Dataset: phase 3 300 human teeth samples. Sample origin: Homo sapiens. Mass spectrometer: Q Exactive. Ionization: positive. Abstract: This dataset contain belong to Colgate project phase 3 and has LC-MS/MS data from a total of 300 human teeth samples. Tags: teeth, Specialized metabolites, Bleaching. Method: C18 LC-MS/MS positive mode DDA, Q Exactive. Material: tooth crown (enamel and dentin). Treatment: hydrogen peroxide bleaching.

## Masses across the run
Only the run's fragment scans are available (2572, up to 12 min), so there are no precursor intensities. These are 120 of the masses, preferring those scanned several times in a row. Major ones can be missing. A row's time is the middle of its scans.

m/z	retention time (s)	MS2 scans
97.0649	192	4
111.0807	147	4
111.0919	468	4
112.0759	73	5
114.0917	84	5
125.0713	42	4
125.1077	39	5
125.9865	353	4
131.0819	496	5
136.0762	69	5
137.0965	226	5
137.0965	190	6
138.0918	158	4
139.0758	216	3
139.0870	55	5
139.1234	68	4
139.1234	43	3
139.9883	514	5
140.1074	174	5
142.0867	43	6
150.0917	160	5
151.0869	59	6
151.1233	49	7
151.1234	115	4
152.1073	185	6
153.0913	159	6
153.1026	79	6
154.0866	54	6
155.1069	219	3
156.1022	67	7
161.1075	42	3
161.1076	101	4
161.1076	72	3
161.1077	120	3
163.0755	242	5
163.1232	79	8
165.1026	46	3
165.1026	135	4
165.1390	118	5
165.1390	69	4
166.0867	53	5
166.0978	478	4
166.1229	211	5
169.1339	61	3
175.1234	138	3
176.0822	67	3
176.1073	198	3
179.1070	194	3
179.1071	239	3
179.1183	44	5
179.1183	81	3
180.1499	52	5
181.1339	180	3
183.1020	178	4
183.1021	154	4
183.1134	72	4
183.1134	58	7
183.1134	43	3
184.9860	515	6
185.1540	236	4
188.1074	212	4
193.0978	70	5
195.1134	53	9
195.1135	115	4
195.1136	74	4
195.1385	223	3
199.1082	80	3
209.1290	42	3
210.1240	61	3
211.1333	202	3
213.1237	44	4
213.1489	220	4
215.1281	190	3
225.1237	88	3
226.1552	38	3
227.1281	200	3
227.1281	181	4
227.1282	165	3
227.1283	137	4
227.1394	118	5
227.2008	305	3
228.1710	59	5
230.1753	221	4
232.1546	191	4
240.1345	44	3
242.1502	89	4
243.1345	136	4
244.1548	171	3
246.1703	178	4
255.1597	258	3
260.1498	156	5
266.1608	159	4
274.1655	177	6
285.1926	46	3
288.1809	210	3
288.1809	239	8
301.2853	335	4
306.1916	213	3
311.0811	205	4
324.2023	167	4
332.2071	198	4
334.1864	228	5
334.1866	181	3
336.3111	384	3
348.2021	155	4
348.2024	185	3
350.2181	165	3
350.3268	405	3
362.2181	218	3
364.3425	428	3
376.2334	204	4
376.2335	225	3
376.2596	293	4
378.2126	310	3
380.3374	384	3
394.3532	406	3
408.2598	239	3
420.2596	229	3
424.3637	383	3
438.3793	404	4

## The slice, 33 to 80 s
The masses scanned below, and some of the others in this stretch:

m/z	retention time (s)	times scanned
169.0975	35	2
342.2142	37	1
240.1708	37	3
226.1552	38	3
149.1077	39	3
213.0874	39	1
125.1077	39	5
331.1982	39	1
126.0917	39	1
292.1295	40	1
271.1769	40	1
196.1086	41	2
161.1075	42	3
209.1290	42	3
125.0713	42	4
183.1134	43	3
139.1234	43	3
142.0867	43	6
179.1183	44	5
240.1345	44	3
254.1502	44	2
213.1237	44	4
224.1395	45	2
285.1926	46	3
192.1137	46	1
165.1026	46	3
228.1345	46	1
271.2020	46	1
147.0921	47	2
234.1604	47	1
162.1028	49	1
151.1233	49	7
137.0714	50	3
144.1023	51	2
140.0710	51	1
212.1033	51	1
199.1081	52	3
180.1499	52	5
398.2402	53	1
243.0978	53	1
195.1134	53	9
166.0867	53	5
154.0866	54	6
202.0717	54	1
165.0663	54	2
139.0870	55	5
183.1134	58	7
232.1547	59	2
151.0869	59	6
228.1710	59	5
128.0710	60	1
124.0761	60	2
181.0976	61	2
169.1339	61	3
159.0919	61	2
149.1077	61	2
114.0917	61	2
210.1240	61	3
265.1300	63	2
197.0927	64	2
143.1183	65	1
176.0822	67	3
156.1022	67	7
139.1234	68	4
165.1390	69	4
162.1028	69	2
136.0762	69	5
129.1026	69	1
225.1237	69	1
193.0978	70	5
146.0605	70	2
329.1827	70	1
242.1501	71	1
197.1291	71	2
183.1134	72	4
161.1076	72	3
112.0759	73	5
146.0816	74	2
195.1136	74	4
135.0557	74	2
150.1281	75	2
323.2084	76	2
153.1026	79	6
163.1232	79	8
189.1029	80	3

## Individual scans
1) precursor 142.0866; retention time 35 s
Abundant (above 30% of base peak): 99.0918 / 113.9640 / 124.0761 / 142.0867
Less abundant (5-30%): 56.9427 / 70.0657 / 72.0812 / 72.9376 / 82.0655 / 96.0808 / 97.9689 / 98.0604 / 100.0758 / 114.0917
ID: Ion C7H12NO2+, likely [M+H]+ of C7H11NO2; structure open.
Peaks:
  70.0657 C4H8N+ (C3H4O2 lost)
  72.0812 C4H10N+ (C3H2O2 lost)
  82.0655 C5H8N+ (C2H4O2 lost)
  96.0808 C6H10N+ (CH2O2 lost)
  98.0604 C5H8NO+ (C2H4O lost)
  100.0758 C5H10NO+ (C2H2O lost)
  114.0917 C6H12NO+ (CO lost)
  124.0761 C7H10NO+ (H2O lost)
  142.0867 C7H12NO2+ precursor

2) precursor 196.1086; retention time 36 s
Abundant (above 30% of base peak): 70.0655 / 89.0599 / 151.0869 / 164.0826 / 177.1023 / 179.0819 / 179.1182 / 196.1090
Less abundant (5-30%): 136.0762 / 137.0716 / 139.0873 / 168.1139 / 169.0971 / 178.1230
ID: Best ion formula, uncertain: C9H14N3O2+. A better scan would help confirm this.
Peaks:
  70.0655 C4H8N+
  136.0762 C8H10NO+ (CH4N2O lost)
  137.0716 C7H9N2O+ (C2H5NO lost)
  139.0873 C7H11N2O+ (C2H3NO lost)
  151.0869 C8H11N2O+ (CH3NO lost)
  164.0826 C8H10N3O+ (CH4O lost)
  168.1139 C8H14N3O+ (CO lost)
  169.0971 C8H13N2O2+ (HCN lost)
  179.0819 C9H11N2O2+ (NH3 lost)
  196.1090 C9H14N3O2+ precursor

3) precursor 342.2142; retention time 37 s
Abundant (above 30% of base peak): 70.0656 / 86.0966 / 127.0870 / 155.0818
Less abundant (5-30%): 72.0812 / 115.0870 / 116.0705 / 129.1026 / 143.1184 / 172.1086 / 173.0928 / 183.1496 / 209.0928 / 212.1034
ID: Ion C15H28N5O4+, likely [M+H]+ of C15H27N5O4; structure open.
Peaks:
  70.0656 C4H8N+
  72.0812 C4H10N+
  86.0966 C5H12N+
  115.0870 C5H11N2O+
  116.0705 C5H10NO2+
  127.0870 C6H11N2O+
  129.1026 C6H13N2O+
  143.1184 C7H15N2O+
  155.0818 C7H11N2O2+
  172.1086 C7H14N3O2+
  173.0928 C7H13N2O3+
  183.1496 C10H19N2O+
  209.0928 C10H13N2O3+
  212.1034 C9H14N3O3+

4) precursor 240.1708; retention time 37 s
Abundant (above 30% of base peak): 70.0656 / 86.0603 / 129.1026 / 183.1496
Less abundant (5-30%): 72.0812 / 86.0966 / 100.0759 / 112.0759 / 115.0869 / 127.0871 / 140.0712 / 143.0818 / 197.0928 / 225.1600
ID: Best ion formula, uncertain: C12H22N3O2+.
Peaks:
  70.0656 C4H8N+
  72.0812 C4H10N+
  86.0603 C4H8NO+
  86.0966 C5H12N+
  100.0759 C5H10NO+
  112.0759 C6H10NO+
  115.0869 C5H11N2O+
  127.0871 C6H11N2O+
  129.1026 C6H13N2O+
  140.0712 C7H10NO2+
  143.0818 C6H11N2O2+ (C6H11N lost)
  183.1496 C10H19N2O+ (C2H3NO lost)

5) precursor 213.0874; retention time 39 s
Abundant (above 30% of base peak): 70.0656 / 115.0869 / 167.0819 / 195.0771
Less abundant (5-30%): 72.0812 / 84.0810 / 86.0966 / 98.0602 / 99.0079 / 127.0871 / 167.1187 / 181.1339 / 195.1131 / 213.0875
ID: Tentatively 4-oxo-4-[(2-oxopiperidin-3-yl)amino]but-2-enoic acid, O=C(O)C=CC(=O)NC1CCCNC1=O or a related isomer (C9H12N2O4, [M+H]+). Likely class: Carboxylic acids and derivatives.
Structure candidates for C9H12N2O4 [M+H]+, most likely first:
  4-oxo-4-[(2-oxopiperidin-3-yl)amino]but-2-enoic acid, O=C(O)C=CC(=O)NC1CCCNC1=O (20%)
  none of these (80%)
Peaks:
  70.0656 C4H8N+
  72.0812 C4H10N+
  84.0810 C5H10N+
  98.0602 C5H8NO+
  99.0079 C4H3O3+
  115.0869 C5H11N2O+ (C4H2O3 lost)
  127.0871 C6H11N2O+ (C3H2O3 lost)
  167.0819 C8H11N2O2+ (CH2O2 lost)
  195.0771 C9H11N2O3+ (H2O lost)
  213.0875 C9H13N2O4+ precursor

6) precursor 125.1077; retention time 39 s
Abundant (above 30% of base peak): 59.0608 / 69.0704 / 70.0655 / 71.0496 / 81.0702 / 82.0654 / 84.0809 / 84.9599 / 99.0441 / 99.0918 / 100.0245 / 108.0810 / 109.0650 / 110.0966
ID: Best ion formula, uncertain: C7H13N2+. A better scan would help confirm this.
Peaks:
  59.0608 C2H7N2+ (C5H6 lost)
  69.0704 C5H9+ (C2H4N2 lost)
  70.0655 C4H8N+ (C3H5N lost)
  81.0702 C6H9+ (CH4N2 lost)
  82.0654 C5H8N+ (C2H5N lost)
  84.0809 C5H10N+ (C2H3N lost)
  99.0918 C5H11N2+ (C2H2 lost)
  108.0810 C7H10N+ (NH3 lost)

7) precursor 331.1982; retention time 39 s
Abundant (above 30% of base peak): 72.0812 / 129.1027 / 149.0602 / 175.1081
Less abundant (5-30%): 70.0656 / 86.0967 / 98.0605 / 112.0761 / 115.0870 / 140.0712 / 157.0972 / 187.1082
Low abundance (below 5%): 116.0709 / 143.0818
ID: Best ion formula, uncertain: C14H27N4O5+.
Peaks:
  70.0656 C4H8N+
  72.0812 C4H10N+
  86.0967 C5H12N+
  98.0605 C5H8NO+
  112.0761 C6H10NO+
  115.0870 C5H11N2O+
  116.0709 C5H10NO2+
  129.1027 C6H13N2O+
  140.0712 C7H10NO2+
  143.0818 C6H11N2O2+
  149.0602 C9H9O2+
  157.0972 C7H13N2O2+
  175.1081 C7H15N2O3+
  187.1082 C8H15N2O3+

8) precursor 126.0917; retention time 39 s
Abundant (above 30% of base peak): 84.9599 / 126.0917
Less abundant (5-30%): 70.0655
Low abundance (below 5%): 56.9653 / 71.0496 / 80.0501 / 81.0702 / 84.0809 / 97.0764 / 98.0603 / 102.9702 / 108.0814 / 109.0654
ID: Composition C7H12NO+; not identified further. A better scan would help confirm this.

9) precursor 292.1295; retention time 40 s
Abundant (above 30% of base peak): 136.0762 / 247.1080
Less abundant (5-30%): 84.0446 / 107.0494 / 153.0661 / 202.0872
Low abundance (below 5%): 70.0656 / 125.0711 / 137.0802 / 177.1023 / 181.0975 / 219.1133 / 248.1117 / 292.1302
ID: Best ion formula, uncertain: C14H18N3O4+. Likely class: Carboxylic acids and derivatives.
Peaks:
  84.0446 C4H6NO+
  107.0494 C7H7O+
  136.0762 C8H10NO+
  153.0661 C7H9N2O2+
  202.0872 C12H12NO2+ (C2H6N2O2 lost)
  247.1080 C13H15N2O3+ (CH3NO lost)
  292.1302 C14H18N3O4+ precursor

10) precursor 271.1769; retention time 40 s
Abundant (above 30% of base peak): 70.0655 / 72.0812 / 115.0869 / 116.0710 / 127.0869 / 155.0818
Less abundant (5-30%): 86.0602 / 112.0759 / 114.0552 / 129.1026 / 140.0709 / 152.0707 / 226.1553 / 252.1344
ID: Ion C12H23N4O3+, likely [M+H]+ of C12H22N4O3; structure open.
Structure candidates for C12H22N4O3 [M+H]+, most likely first:
  CC(C)C(NC(=O)CN)C(=O)N1CCCC1C(N)=O (in silico) (13%)
  CC(C)C(N)C(=O)NCC(=O)N1CCCC1C(N)=O (in silico) (3%)
  none of these (84%)
Peaks:
  70.0655 C4H8N+
  72.0812 C4H10N+
  86.0602 C4H8NO+
  112.0759 C6H10NO+
  114.0552 C5H8NO2+
  115.0869 C5H11N2O+
  116.0710 C5H10NO2+
  127.0869 C6H11N2O+
  129.1026 C6H13N2O+
  140.0709 C7H10NO2+
  152.0707 C8H10NO2+
  155.0818 C7H11N2O2+
  226.1553 C11H20N3O2+ (CH3NO lost)

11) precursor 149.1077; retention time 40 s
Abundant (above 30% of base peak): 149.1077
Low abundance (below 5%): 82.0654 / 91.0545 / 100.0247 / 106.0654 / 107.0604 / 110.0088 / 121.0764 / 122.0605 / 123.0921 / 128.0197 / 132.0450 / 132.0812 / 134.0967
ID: Composition C9H13N2+; not identified further.
Peaks:
  82.0654 C5H8N+ (C4H5N lost)
  91.0545 C7H7+ (C2H6N2 lost)
  106.0654 C7H8N+ (C2H5N lost)
  107.0604 C6H7N2+ (C3H6 lost)
  121.0764 C7H9N2+ (C2H4 lost)
  132.0812 C9H10N+ (NH3 lost)
  149.1077 C9H13N2+ precursor

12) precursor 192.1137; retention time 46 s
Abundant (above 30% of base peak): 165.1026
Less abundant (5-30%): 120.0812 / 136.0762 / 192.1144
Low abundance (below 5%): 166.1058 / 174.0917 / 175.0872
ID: Composition C10H14N3O+; not identified further.
Peaks:
  120.0812 C8H10N+ (C2H4N2O lost)
  136.0762 C8H10NO+ (C2H4N2 lost)
  165.1026 C9H13N2O+ (HCN lost)
  192.1144 C10H14N3O+ precursor

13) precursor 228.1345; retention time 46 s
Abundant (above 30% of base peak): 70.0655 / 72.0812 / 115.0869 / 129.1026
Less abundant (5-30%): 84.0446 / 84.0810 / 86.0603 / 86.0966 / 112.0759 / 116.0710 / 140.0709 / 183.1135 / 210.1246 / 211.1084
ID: Composition C10H18N3O3+; not identified further.
Peaks:
  70.0655 C4H8N+
  72.0812 C4H10N+
  84.0446 C4H6NO+
  84.0810 C5H10N+
  86.0603 C4H8NO+
  86.0966 C5H12N+
  112.0759 C6H10NO+
  115.0869 C5H11N2O+
  116.0710 C5H10NO2+
  129.1026 C6H13N2O+ (C4H5NO2 lost)
  140.0709 C7H10NO2+ (C3H8N2O lost)
  183.1135 C9H15N2O2+ (CH3NO lost)
  210.1246 C10H16N3O2+ (H2O lost)
  211.1084 C10H15N2O3+ (NH3 lost)

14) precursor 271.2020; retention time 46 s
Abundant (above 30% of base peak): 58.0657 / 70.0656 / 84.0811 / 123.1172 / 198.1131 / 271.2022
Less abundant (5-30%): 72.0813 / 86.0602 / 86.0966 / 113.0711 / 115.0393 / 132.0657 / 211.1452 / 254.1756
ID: Ion C14H27N2O3+, likely [M+H]+ of C14H26N2O3; structure open.
Structure candidates for C14H26N2O3 [M+H]+, most likely first:
  COC(=O)CCC(=O)NC1CC(C)(C)NC(C)(C)C1 (19%)
  CC1(C)CC(NC(=O)CCCC(=O)O)CC(C)(C)N1 (13%)
  none of these (68%)
Peaks:
  58.0657 C3H8N+
  70.0656 C4H8N+
  72.0813 C4H10N+
  84.0811 C5H10N+
  86.0602 C4H8NO+
  86.0966 C5H12N+
  113.0711 C5H9N2O+
  115.0393 C5H7O3+
  123.1172 C9H15+
  132.0657 C5H10NO3+
  198.1131 C10H16NO3+ (C4H11N lost)
  211.1452 C11H19N2O2+ (C3H8O lost)
  254.1756 C14H24NO3+ (NH3 lost)
  271.2022 C14H27N2O3+ precursor

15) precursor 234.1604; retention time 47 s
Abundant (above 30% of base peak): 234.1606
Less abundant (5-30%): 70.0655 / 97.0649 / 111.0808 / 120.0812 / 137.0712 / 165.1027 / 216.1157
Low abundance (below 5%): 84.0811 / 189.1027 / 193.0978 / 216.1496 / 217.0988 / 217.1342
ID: Ion C13H20N3O+, likely [M+H]+ of C13H19N3O; structure open.
Peaks:
  70.0655 C4H8N+
  84.0811 C5H10N+
  97.0649 C6H9O+
  111.0808 C7H11O+
  120.0812 C8H10N+
  137.0712 C7H9N2O+ (C6H11N lost)
  165.1027 C9H13N2O+ (C4H7N lost)
  189.1027 C11H13N2O+ (C2H7N lost)
  216.1496 C13H18N3+ (H2O lost)
  217.1342 C13H17N2O+ (NH3 lost)
  234.1606 C13H20N3O+ precursor

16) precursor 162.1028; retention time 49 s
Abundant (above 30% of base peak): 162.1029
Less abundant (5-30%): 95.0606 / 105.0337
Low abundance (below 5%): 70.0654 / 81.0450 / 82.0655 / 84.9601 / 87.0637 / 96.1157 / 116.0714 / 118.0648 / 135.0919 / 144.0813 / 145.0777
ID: Composition C9H12N3+; not identified further.
Peaks:
  70.0654 C4H8N+ (C5H4N2 lost)
  81.0450 C4H5N2+ (C5H7N lost)
  82.0655 C5H8N+ (C4H4N2 lost)
  95.0606 C5H7N2+ (C4H5N lost)
  118.0648 C8H8N+ (CH4N2 lost)
  135.0919 C8H11N2+ (HCN lost)
  162.1029 C9H12N3+ precursor

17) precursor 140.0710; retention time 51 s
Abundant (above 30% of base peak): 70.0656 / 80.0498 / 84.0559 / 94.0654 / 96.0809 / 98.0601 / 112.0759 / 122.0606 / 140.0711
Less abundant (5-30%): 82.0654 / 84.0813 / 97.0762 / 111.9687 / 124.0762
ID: Composition C7H10NO2+; not identified further.
Peaks:
  70.0656 C4H8N+ (C3H2O2 lost)
  80.0498 C5H6N+ (C2H4O2 lost)
  82.0654 C5H8N+ (C2H2O2 lost)
  84.0813 C5H10N+ (C2O2 lost)
  94.0654 C6H8N+ (CH2O2 lost)
  96.0809 C6H10N+ (CO2 lost)
  98.0601 C5H8NO+ (C2H2O lost)
  112.0759 C6H10NO+ (CO lost)
  122.0606 C7H8NO+ (H2O lost)
  140.0711 C7H10NO2+ precursor

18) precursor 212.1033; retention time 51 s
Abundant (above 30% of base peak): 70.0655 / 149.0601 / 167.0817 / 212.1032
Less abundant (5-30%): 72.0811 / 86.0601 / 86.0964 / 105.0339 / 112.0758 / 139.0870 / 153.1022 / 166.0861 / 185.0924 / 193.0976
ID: Ion C9H14N3O3+, likely [M+H]+ of C9H13N3O3; structure open.
Peaks:
  70.0655 C4H8N+
  72.0811 C4H10N+
  86.0601 C4H8NO+
  86.0964 C5H12N+
  105.0339 C7H5O+
  112.0758 C6H10NO+
  139.0870 C7H11N2O+ (C2H3NO2 lost)
  153.1022 C8H13N2O+ (CHNO2 lost)
  167.0817 C8H11N2O2+ (CH3NO lost)
  185.0924 C8H13N2O3+ (HCN lost)
  212.1032 C9H14N3O3+ precursor

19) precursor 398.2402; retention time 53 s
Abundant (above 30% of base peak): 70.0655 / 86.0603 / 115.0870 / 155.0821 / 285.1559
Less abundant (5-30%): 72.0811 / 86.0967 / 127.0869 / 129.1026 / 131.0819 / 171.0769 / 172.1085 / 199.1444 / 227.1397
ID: Ion C18H32N5O5+, likely [M+H]+ of C18H31N5O5; structure open.
Peaks:
  70.0655 C4H8N+
  72.0811 C4H10N+
  86.0603 C4H8NO+
  86.0967 C5H12N+
  115.0870 C5H11N2O+
  127.0869 C6H11N2O+
  129.1026 C6H13N2O+
  131.0819 C5H11N2O2+
  155.0821 C7H11N2O2+
  171.0769 C7H11N2O3+
  172.1085 C7H14N3O2+
  199.1444 C10H19N2O2+
  227.1397 C11H19N2O3+
  285.1559 C12H21N4O4+

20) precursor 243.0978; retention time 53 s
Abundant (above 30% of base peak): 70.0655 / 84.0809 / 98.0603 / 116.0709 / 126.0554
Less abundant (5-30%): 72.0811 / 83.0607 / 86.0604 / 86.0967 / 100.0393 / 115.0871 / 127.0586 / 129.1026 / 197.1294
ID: Ion C10H15N2O5+, likely [M+H]+ of C10H14N2O5; structure open. Likely class: Carboxylic acids and derivatives.
Peaks:
  70.0655 C4H8N+
  72.0811 C4H10N+
  83.0607 C4H7N2+
  84.0809 C5H10N+
  86.0604 C4H8NO+
  86.0967 C5H12N+
  98.0603 C5H8NO+
  100.0393 C4H6NO2+
  115.0871 C5H11N2O+
  116.0709 C5H10NO2+
  126.0554 C6H8NO2+
  129.1026 C6H13N2O+

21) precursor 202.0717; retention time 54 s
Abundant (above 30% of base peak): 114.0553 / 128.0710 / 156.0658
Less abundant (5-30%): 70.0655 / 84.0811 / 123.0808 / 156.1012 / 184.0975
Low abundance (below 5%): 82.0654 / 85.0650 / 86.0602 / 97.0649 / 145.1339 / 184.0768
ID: Ion C8H12NO5+, likely [M+H]+ of C8H11NO5; structure open. Likely class: Carboxylic acids and derivatives.
Peaks:
  70.0655 C4H8N+
  82.0654 C5H8N+
  84.0811 C5H10N+
  85.0650 C5H9O+
  86.0602 C4H8NO+
  97.0649 C6H9O+
  114.0553 C5H8NO2+ (C3H4O3 lost)
  128.0710 C6H10NO2+ (C2H2O3 lost)
  156.0658 C7H10NO3+ (CH2O2 lost)

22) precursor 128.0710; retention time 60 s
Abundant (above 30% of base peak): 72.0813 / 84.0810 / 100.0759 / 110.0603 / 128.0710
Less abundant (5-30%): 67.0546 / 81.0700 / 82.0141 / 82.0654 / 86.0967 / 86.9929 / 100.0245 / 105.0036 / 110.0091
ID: Composition C6H10NO2+; not identified further.
Peaks:
  67.0546 C5H7+ (CH3NO2 lost)
  72.0813 C4H10N+ (C2O2 lost)
  82.0654 C5H8N+ (CH2O2 lost)
  84.0810 C5H10N+ (CO2 lost)
  100.0759 C5H10NO+ (CO lost)
  110.0603 C6H8NO+ (H2O lost)
  128.0710 C6H10NO2+ precursor

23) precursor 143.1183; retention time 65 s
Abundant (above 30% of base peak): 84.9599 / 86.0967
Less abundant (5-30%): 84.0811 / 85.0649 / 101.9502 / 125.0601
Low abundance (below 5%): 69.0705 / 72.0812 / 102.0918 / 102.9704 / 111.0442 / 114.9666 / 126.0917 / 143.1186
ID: Ion C7H15N2O+, likely [M+H]+ of C7H14N2O; structure open.
Peaks:
  84.0811 C5H10N+ (C2H5NO lost)
  85.0649 C5H9O+ (C2H6N2 lost)
  86.0967 C5H12N+ (C2H3NO lost)
  126.0917 C7H12NO+ (NH3 lost)
  143.1186 C7H15N2O+ precursor

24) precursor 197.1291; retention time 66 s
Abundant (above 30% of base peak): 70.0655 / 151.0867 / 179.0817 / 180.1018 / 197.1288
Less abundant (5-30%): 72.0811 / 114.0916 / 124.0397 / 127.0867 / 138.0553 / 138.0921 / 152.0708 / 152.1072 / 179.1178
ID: Composition C10H17N2O2+; not identified further.
Peaks:
  70.0655 C4H8N+
  72.0811 C4H10N+
  114.0916 C6H12NO+ (C4H5NO lost)
  124.0397 C6H6NO2+ (C4H11N lost)
  127.0867 C6H11N2O+ (C4H6O lost)
  138.0553 C7H8NO2+ (C3H9N lost)
  138.0921 C8H12NO+ (C2H5NO lost)
  151.0867 C8H11N2O+ (C2H6O lost)
  152.0708 C8H10NO2+ (C2H7N lost)
  152.1072 C9H14NO+ (CH3NO lost)
  179.1178 C10H15N2O+ (H2O lost)
  180.1018 C10H14NO2+ (NH3 lost)
  197.1288 C10H17N2O2+ precursor

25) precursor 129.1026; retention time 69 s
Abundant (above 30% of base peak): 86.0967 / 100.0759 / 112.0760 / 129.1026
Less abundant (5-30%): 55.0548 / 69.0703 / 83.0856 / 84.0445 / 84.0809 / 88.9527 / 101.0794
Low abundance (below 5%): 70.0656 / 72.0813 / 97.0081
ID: Composition C6H13N2O+; not identified further.
Peaks:
  55.0548 C4H7+ (C2H6N2O lost)
  69.0703 C5H9+ (CH4N2O lost)
  70.0656 C4H8N+ (C2H5NO lost)
  72.0813 C4H10N+ (C2H3NO lost)
  84.0445 C4H6NO+ (C2H7N lost)
  84.0809 C5H10N+ (CH3NO lost)
  86.0967 C5H12N+ (HNCO lost)
  100.0759 C5H10NO+ (CH3N lost)
  112.0760 C6H10NO+ (NH3 lost)
  129.1026 C6H13N2O+ precursor

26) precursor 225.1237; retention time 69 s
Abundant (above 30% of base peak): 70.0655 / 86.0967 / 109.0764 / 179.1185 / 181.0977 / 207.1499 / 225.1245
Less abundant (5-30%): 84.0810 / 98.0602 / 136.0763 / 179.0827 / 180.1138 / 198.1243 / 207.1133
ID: Composition C11H17N2O3+; not identified further.
Peaks:
  70.0655 C4H8N+
  84.0810 C5H10N+
  86.0967 C5H12N+
  98.0602 C5H8NO+
  109.0764 C6H9N2+
  136.0763 C8H10NO+ (C3H7NO2 lost)
  179.0827 C9H11N2O2+ (C2H6O lost)
  179.1185 C10H15N2O+ (CH2O2 lost)
  181.0977 C9H13N2O2+ (C2H4O lost)
  207.1133 C11H15N2O2+ (H2O lost)
  225.1245 C11H17N2O3+ precursor

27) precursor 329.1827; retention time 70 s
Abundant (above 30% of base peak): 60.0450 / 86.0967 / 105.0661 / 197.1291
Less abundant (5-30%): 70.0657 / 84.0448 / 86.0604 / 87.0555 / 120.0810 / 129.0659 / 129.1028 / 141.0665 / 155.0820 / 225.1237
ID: Ion C14H25N4O5+, likely [M+H]+ of C14H24N4O5; structure open.
Structure candidates for C14H24N4O5 [M+H]+, most likely first:
  CC(C)CC(NC(=O)C1CCC(=O)N1)C(=O)NC(CO)C(N)=O (in silico) (10%)
  none of these (90%)
Peaks:
  60.0450 C2H6NO+
  70.0657 C4H8N+
  84.0448 C4H6NO+
  86.0604 C4H8NO+
  86.0967 C5H12N+
  87.0555 C3H7N2O+
  105.0661 C3H9N2O2+
  120.0810 C8H10N+
  129.0659 C5H9N2O2+
  129.1028 C6H13N2O+
  141.0665 C6H9N2O2+
  155.0820 C7H11N2O2+
  197.1291 C10H17N2O2+
  225.1237 C11H17N2O3+

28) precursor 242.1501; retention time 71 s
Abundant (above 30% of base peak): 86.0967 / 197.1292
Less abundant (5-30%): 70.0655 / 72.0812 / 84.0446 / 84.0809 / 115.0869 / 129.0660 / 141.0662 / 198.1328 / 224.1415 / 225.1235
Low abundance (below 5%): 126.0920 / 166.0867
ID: Ion C11H20N3O3+, likely [M+H]+ of C11H19N3O3; structure open.
Structure candidates for C11H19N3O3 [M+H]+, most likely first:
  CC(C)CC1NC(=O)C(CCC(N)=O)NC1=O (50%)
  CC(C)CC(NC(=O)C1CCC(=O)N1)C(N)=O (14%)
  none of these (36%)
Peaks:
  70.0655 C4H8N+
  72.0812 C4H10N+
  84.0446 C4H6NO+
  84.0809 C5H10N+
  86.0967 C5H12N+
  115.0869 C5H11N2O+
  126.0920 C7H12NO+
  129.0660 C5H9N2O2+
  141.0662 C6H9N2O2+
  166.0867 C9H12NO2+ (C2H8N2O lost)
  197.1292 C10H17N2O2+ (CH3NO lost)
  225.1235 C11H17N2O3+ (NH3 lost)

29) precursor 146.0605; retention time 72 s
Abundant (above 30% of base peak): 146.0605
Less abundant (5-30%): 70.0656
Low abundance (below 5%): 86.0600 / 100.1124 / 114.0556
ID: Composition C9H8NO+; not identified further. A better scan would help confirm this.

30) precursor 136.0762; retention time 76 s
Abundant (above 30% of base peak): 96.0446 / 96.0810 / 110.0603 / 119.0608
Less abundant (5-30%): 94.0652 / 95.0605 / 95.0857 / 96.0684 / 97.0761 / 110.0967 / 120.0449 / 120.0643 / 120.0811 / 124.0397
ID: Best ion formula, uncertain: C8H10NO+. May be an in-source fragment. Some main peaks are unassigned, so the spectrum may be mixed.

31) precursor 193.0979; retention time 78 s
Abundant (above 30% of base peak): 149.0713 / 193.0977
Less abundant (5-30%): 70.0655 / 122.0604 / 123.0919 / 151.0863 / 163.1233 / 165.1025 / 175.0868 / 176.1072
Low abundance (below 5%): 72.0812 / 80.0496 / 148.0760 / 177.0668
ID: Best ion formula, uncertain: C10H13N2O2+. A better scan would help confirm this.
Structure candidates, most likely first:
  O=C1C2CCCN2C(=O)C2=CCCN12 as [M+H]+ (in silico) (9%)
  Pelopurin A, O=C1C2CCCN2C(=O)C2(O)CCCN12 as [M+H-H2O]+ (3%)
  none of these (88%)
Peaks:
  70.0655 C4H8N+
  72.0812 C4H10N+
  80.0496 C5H6N+
  122.0604 C7H8NO+ (C3H5NO lost)
  148.0760 C9H10NO+ (CH3NO lost)
  149.0713 C8H9N2O+ (C2H4O lost)
  151.0863 C8H11N2O+ (C2H2O lost)
  165.1025 C9H13N2O+ (CO lost)
  175.0868 C10H11N2O+ (H2O lost)
  177.0668 C9H9N2O2+ (CH4 lost)
  193.0977 C10H13N2O2+ precursor

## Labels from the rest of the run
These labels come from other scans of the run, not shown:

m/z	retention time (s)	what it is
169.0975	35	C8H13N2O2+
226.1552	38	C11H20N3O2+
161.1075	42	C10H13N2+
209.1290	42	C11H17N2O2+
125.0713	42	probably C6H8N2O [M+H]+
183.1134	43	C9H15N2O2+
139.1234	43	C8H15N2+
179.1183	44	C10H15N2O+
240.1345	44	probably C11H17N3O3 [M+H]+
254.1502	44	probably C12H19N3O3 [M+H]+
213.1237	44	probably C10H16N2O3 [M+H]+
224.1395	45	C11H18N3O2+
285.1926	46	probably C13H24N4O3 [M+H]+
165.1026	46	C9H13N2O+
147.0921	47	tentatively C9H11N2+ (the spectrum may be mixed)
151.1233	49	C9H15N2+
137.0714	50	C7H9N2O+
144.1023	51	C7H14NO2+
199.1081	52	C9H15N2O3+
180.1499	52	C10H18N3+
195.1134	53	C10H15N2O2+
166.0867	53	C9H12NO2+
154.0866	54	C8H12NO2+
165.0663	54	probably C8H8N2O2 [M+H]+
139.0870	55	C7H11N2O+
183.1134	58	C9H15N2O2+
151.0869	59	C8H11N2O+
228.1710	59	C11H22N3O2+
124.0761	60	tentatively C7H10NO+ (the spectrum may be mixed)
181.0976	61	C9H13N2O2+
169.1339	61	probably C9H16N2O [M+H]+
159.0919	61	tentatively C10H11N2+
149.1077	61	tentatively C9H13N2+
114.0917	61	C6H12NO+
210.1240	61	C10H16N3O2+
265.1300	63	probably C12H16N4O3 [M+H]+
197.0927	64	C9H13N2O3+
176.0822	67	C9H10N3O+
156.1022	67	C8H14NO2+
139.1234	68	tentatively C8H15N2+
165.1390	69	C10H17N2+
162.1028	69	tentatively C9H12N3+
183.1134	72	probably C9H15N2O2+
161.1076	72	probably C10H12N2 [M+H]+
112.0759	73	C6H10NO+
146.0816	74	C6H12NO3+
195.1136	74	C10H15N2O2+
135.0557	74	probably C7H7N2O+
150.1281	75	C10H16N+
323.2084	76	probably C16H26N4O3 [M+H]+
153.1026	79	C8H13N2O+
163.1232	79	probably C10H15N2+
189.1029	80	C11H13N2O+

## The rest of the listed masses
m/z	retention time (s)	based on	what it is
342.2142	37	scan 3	probably C15H27N5O4 [M+H]+
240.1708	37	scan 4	tentatively C12H22N3O2+
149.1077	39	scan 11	C9H13N2+
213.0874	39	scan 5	tentatively 4-oxo-4-[(2-oxopiperidin-3-yl)amino]but-2-enoic acid or an isomer, C9H12N2O4 [M+H]+
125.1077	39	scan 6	tentatively C7H13N2+
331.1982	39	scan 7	tentatively C14H27N4O5+
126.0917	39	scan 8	probably C7H12NO+
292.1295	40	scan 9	tentatively C14H18N3O4+
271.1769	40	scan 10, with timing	probably [M+NH4]+ of the molecule that gives 254.1502 (C12H19N3O3)
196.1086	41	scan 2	tentatively C9H14N3O2+
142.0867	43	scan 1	probably C7H11NO2 [M+H]+
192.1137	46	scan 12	C10H14N3O+
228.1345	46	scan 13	C10H18N3O3+
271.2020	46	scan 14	probably C14H26N2O3 [M+H]+
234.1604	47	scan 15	probably C13H19N3O [M+H]+
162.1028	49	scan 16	C9H12N3+
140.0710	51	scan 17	C7H10NO2+
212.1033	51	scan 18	probably C9H13N3O3 [M+H]+
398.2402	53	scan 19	probably C18H31N5O5 [M+H]+
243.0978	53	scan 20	probably C10H14N2O5 [M+H]+
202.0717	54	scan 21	probably C8H11NO5 [M+H]+
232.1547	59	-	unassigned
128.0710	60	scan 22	C6H10NO2+
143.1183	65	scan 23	probably C7H14N2O [M+H]+
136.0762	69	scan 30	tentatively C8H10NO+ (the spectrum may be mixed)
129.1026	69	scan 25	C6H13N2O+
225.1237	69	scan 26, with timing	probably [M+H-NH3]+ of the molecule that gives 242.1501 (C11H19N3O3)
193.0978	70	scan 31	tentatively C10H13N2O2+
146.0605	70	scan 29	probably C9H8NO+
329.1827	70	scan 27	probably C14H24N4O5 [M+H]+
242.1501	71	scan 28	probably C11H19N3O3 [M+H]+
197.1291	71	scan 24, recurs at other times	C10H17N2O2+ (perhaps background, or a peak's tail)

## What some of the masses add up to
- At 44 s, 2 masses probably come from one molecule, C12H19N3O3: 254.1502 [M+H]+ and 271.1769 [M+NH4]+.
- At 71 s, 2 masses probably come from one molecule, C11H19N3O3: 242.1501 [M+H]+ and 225.1237 [M+H-NH3]+.